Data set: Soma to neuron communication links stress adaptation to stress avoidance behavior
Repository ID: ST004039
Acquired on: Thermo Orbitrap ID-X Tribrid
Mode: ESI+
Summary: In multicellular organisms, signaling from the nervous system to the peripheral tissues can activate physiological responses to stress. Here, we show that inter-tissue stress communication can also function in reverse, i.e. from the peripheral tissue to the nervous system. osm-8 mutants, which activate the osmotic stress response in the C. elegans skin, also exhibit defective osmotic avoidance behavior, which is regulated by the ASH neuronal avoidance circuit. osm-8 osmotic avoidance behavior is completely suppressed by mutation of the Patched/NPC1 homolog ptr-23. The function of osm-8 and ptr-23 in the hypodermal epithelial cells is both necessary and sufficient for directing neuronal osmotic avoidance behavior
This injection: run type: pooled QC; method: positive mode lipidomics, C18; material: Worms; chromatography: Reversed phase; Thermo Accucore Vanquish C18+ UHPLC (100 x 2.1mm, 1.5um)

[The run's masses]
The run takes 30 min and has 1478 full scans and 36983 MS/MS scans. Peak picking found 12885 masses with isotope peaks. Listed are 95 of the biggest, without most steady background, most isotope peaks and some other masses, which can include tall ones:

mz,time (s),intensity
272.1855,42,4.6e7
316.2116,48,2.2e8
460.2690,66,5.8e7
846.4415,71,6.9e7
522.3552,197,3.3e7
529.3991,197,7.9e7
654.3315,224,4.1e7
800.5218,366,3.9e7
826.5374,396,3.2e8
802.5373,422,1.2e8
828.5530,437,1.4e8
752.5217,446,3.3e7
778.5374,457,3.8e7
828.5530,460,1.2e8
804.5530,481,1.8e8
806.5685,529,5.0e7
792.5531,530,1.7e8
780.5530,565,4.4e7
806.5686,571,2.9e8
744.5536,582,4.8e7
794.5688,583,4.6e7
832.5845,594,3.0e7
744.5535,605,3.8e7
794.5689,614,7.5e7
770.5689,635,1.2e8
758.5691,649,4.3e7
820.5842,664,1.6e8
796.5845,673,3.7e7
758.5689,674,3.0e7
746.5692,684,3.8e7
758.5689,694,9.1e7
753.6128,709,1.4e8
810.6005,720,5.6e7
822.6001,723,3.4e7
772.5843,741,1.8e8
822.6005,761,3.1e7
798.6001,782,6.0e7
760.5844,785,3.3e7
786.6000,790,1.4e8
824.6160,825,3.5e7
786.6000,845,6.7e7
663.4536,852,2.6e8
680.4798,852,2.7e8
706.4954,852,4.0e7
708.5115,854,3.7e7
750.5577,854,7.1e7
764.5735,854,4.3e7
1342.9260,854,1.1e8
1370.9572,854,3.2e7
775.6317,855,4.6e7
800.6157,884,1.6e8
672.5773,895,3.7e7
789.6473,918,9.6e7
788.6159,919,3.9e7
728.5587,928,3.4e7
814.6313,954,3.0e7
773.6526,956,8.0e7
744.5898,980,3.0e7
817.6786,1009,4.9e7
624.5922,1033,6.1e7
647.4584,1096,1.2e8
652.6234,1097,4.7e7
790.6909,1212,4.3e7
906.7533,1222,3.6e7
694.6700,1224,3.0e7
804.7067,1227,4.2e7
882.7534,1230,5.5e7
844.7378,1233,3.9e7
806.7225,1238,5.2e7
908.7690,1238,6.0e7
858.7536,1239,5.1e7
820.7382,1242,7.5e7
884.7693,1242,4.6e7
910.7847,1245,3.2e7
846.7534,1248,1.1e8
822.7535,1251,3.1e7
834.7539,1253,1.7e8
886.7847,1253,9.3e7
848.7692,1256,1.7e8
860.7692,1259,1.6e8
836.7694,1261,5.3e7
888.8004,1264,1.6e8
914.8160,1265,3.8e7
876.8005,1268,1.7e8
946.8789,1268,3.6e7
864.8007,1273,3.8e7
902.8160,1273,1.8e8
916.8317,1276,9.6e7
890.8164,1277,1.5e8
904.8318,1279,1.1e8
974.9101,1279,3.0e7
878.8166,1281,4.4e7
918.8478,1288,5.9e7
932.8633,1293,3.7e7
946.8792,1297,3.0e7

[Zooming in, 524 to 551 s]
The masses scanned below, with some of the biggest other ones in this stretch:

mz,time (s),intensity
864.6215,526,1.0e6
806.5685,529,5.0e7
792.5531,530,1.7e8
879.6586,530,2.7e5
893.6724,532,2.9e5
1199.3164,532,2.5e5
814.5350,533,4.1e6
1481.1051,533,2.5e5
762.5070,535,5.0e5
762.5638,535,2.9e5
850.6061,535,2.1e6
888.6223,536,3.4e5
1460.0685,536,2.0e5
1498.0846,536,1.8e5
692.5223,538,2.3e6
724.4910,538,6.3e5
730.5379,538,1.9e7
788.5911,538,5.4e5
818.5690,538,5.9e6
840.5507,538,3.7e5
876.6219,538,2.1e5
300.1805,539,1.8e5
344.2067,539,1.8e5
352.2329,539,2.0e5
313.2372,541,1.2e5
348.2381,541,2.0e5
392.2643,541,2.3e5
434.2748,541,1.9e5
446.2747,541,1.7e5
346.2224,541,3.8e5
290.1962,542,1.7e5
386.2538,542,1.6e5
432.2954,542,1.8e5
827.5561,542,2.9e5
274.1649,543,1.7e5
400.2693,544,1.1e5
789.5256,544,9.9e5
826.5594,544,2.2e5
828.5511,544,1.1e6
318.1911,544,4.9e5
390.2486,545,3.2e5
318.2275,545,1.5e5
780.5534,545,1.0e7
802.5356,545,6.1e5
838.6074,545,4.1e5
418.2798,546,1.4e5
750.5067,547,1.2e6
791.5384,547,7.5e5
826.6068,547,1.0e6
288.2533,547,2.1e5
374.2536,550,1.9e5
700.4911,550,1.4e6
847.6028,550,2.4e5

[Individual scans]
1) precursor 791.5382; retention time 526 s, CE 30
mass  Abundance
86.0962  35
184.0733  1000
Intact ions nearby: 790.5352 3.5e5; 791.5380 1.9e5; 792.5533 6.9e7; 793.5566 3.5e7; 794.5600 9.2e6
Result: Best ion formula, uncertain: C43H78NNaO8P+. Confidence 0.85. Likely class: Glycerophospholipids. What was isolated is the M+1 isotope of that ion.

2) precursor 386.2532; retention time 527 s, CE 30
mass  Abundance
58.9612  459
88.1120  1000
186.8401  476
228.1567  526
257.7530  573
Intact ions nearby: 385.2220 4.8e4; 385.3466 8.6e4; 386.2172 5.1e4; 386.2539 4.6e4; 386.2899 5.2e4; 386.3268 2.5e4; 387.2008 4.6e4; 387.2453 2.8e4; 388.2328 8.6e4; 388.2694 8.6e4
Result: Ion formula C20H36NO6+; adduct and structure open. A better scan would help confirm this. The spectrum may be mixed.

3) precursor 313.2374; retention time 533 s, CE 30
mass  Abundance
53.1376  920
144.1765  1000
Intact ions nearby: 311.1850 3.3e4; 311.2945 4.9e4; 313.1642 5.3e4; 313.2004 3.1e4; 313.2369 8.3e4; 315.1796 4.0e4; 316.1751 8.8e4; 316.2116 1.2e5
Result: Best ion formula, uncertain: C18H33O4+. Another ion of the same compound would help confirm this. Much of the strong signal is not assigned to this ion. The spectrum may be mixed.

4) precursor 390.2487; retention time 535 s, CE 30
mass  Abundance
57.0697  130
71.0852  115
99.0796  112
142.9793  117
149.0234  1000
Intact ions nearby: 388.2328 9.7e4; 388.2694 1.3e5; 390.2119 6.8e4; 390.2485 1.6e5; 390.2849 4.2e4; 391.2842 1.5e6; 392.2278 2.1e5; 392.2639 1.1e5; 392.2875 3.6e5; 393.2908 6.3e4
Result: By mass alone: 71.0852 C5H11+, 57.0697 C4H9+. Formula: undetermined. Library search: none.

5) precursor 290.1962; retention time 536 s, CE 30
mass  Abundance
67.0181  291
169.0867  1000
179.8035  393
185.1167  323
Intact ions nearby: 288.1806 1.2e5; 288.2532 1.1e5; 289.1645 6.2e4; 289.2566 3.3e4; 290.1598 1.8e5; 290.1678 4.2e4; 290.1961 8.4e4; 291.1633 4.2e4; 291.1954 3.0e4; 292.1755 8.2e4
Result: Best ion formula, uncertain: C14H28NO5+. A better scan would help confirm this. Much of the strong signal is not assigned to this ion. The spectrum may be mixed.

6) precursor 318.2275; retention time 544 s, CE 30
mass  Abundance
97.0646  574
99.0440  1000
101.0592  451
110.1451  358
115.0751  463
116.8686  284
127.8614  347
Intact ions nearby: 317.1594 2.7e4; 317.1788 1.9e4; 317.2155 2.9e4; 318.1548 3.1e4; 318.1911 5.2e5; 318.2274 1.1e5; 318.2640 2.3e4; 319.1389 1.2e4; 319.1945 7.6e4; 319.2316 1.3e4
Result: Best ion formula, uncertain: C16H32NO5+. A better scan would help confirm this. Confidence 0.83. The spectrum may be mixed.
Peaks:
97.0646 C6H9O+
99.0440 C5H7O2+
101.0592 C5H9O2+
115.0751 C6H11O2+

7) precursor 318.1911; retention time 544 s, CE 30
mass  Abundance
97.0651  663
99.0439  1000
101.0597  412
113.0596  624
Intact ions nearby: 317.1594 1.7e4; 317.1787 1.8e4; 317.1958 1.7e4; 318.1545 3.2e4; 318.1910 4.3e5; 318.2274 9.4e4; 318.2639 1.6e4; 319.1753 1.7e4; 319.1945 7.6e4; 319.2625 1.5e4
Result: Best ion formula, uncertain: C15H28NO6+. Confidence 0.90.
Peaks:
97.0651 C6H9O+
99.0439 C5H7O2+
101.0597 C5H9O2+
113.0596 C6H9O2+

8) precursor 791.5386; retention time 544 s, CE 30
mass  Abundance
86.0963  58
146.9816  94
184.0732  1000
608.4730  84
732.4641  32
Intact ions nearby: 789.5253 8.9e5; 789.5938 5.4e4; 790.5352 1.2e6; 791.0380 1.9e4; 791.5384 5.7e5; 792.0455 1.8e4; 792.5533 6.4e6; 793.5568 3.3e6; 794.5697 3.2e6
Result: Best ion formula, uncertain: C43H78NNaO8P+. Confidence 0.85. Likely class: Glycerophospholipids. What was isolated is the M+1 isotope of that ion.

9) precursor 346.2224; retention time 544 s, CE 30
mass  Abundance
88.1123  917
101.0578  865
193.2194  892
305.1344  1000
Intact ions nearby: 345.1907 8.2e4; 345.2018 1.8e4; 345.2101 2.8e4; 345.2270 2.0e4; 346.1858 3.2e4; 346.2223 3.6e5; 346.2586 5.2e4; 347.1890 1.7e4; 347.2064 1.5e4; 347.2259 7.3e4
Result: Best ion formula, uncertain: C17H32NO6+. A better scan would help confirm this. Much of the strong signal is not assigned to this ion.

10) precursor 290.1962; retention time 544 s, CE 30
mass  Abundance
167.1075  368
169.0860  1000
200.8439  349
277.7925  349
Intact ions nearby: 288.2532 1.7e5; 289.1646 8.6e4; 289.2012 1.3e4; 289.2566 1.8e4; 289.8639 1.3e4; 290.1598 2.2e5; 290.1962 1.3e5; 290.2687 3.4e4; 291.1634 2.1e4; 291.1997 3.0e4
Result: Best ion formula, uncertain: C14H28NO5+. A better scan would help confirm this. Much of the strong signal is not assigned to this ion. The spectrum may be mixed.

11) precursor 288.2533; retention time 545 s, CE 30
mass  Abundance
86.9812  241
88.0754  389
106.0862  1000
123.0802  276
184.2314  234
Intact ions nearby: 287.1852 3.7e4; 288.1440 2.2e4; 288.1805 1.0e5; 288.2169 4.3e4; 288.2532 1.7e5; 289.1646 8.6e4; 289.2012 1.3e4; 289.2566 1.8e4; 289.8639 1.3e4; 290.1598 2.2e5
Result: [M+H]+ of C16H33NO3; a weak lead is Lauryl diethanolamide, CCCCCCCCCCCC(=O)N(CCO)CCO or something close to it. Confidence 0.60. The spectrum may be mixed.
Peaks:
88.0754 C4H10NO+
106.0862 C4H12NO2+ (C12H22O lost)
123.0802 C8H11O+
Structure candidates for C16H33NO3 [M+H]+, most likely first:
Lauryl diethanolamide, CCCCCCCCCCCC(=O)N(CCO)CCO, p=32%
something else, p=68%

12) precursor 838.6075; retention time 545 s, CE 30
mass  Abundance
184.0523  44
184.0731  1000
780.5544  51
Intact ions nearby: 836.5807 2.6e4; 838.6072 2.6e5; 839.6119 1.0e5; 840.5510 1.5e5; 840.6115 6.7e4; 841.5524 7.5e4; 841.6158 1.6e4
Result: Best ion formula, uncertain: C46H85N3O8P+. Another ion of the same compound would help confirm this. Confidence 0.63.
Peaks:
184.0731 C5H15NO4P+
780.5544 C44H79NO8P+ (C2H6N2 lost)

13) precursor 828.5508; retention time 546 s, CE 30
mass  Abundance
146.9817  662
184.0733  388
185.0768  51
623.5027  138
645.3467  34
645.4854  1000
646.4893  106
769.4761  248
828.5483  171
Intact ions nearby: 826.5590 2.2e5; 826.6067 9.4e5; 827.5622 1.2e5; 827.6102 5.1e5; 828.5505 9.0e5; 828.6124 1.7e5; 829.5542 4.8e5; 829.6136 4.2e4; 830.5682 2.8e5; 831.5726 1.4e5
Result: A weak lead: PC 38:6, C46H80NO8P, [M+Na]+. Confidence 0.65.
Peaks:
146.9817 C2H5NaO4P+
623.5027 C41H67O4+
769.4761 C43H71NaO8P+ (C3H9N lost)
828.5483 precursor

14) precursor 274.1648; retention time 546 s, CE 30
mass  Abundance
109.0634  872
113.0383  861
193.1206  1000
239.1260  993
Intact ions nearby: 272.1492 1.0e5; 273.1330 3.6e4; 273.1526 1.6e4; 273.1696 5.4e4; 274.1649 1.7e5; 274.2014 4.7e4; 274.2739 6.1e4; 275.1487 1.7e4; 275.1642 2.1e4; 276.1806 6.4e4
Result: Best ion formula, uncertain: C13H24NO5+. A better scan would help confirm this.

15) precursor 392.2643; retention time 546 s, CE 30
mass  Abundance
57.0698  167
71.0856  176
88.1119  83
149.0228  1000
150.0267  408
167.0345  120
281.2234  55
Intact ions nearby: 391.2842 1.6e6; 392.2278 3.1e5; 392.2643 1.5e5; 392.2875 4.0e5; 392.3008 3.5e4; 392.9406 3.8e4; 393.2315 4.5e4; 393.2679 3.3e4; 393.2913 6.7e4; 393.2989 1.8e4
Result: Best ion formula, uncertain: C19H38NO7+. Another ion of the same compound would help confirm this. Confidence 0.69. The spectrum may be mixed.
Peaks:
57.0698 C4H9+
71.0856 C5H11+
88.1119 C5H14N+
149.0228 C8H5O3+
167.0345 C8H7O4+

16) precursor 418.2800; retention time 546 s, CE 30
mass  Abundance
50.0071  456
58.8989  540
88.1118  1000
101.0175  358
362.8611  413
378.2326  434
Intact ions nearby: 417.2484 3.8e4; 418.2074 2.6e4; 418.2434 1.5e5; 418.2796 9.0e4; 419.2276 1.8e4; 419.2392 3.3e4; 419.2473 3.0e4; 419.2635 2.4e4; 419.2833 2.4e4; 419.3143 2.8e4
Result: Best ion formula, uncertain: C21H40NO7+. A better scan would help confirm this. Much of the strong signal is not assigned to this ion. The spectrum may be mixed.

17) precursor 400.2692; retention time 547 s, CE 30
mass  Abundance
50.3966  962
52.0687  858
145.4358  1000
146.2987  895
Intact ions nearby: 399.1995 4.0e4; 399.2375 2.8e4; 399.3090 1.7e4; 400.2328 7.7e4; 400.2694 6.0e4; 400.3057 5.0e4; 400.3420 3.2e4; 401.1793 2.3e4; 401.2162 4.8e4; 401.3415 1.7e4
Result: Best ion formula, uncertain: C21H38NO6+. A better scan would help confirm this. Much of the strong signal is not assigned to this ion. The spectrum may be mixed.

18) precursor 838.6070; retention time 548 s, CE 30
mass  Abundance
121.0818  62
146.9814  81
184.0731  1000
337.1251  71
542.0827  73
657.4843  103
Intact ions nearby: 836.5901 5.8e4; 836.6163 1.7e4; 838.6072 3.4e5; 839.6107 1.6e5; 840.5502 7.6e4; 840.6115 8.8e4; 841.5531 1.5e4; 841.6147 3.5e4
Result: Best ion formula, uncertain: C46H85N3O8P+. Another ion of the same compound would help confirm this. Confidence 0.55.
Peaks:
184.0731 C5H15NO4P+

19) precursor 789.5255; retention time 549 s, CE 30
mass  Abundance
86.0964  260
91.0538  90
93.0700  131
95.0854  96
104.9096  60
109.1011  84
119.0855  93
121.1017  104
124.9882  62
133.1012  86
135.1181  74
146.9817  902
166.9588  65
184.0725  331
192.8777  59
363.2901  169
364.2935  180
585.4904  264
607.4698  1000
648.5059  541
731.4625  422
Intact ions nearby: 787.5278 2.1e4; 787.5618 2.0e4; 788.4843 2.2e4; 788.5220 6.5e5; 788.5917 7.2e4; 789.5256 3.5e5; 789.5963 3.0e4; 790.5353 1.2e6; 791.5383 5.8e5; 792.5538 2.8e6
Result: Ion formula C45H75NO8P+; adduct and structure open. Confidence 0.98. Likely class: Glycerophospholipids. What was isolated is the M+1 isotope of that ion.

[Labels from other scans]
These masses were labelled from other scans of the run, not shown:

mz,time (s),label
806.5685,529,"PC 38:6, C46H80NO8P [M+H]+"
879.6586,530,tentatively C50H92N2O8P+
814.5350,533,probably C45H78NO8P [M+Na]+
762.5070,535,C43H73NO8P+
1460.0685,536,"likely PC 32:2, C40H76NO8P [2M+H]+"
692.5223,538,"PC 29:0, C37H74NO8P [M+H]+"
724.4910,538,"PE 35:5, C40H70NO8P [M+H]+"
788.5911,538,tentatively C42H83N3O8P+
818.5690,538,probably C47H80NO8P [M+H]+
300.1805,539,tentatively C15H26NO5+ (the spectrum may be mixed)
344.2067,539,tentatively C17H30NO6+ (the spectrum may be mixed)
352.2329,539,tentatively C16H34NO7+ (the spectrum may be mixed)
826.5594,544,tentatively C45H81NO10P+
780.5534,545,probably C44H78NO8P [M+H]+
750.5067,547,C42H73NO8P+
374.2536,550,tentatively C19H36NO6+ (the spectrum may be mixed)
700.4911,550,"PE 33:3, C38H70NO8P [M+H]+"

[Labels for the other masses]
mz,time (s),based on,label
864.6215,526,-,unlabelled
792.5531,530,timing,probably [M+H]+ of the molecule that gives 814.5350 (C45H78NO8P)
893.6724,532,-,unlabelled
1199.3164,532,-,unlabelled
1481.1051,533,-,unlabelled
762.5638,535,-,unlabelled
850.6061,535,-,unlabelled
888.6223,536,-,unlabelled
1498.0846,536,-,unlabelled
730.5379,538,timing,probably [M+H]+ of the molecule that gives 1460.0685 (likely PC 32:2)
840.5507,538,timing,probably [M+Na]+ of the molecule that gives 818.5690 (C47H80NO8P)
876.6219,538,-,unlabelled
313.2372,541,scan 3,tentatively C18H33O4+ (the spectrum may be mixed)
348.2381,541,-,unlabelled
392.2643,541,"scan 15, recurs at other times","tentatively C19H38NO7+ (the spectrum may be mixed) (perhaps background, or a peak's tail)"
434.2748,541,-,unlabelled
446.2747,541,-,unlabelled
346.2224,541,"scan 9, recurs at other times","tentatively C17H32NO6+ (the spectrum may be mixed) (perhaps background, or a peak's tail)"
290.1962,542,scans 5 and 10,tentatively C14H28NO5+ (the spectrum may be mixed)
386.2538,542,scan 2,probably C20H36NO6+ (the spectrum may be mixed)
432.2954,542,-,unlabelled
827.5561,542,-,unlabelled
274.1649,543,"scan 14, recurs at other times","tentatively C13H24NO5+ (perhaps background, or a peak's tail)"
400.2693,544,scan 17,tentatively C21H38NO6+ (the spectrum may be mixed)
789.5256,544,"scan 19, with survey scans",probably an isotope peak of 788.5222
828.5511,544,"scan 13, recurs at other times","tentatively PC 38:6, C46H80NO8P [M+Na]+ (perhaps background, or a peak's tail)"
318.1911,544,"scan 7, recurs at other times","tentatively C15H28NO6+ (perhaps background, or a peak's tail)"
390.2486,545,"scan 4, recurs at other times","unlabelled (perhaps background, or a peak's tail)"
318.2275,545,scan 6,tentatively C16H32NO5+ (the spectrum may be mixed)
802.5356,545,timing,probably [M+Na]+ of the molecule that gives 780.5534 (C44H78NO8P)
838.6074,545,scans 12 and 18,tentatively C46H85N3O8P+
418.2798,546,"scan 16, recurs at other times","tentatively C21H40NO7+ (the spectrum may be mixed) (perhaps background, or a peak's tail)"
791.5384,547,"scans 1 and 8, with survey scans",probably an isotope peak of 790.5353
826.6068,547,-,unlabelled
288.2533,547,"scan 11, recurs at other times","tentatively Lauryl diethanolamide or an isomer, C16H33NO3 [M+H]+ (the spectrum may be mixed), usually a lab contaminant (perhaps background, or a peak's tail)"
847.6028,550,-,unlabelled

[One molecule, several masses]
- At 533 s, 2 masses probably come from one molecule, C45H78NO8P: 814.5350 [M+Na]+ and 792.5531 [M+H]+.
- At 536 s, 2 masses probably come from one molecule, likely PC 32:2 (C40H76NO8P): 1460.0685 [2M+H]+ and 730.5379 [M+H]+.
- At 538 s, 2 masses probably come from one molecule, C47H80NO8P: 818.5690 [M+H]+ and 840.5507 [M+Na]+.
- At 545 s, 2 masses probably come from one molecule, C44H78NO8P: 780.5534 [M+H]+ and 802.5356 [M+Na]+.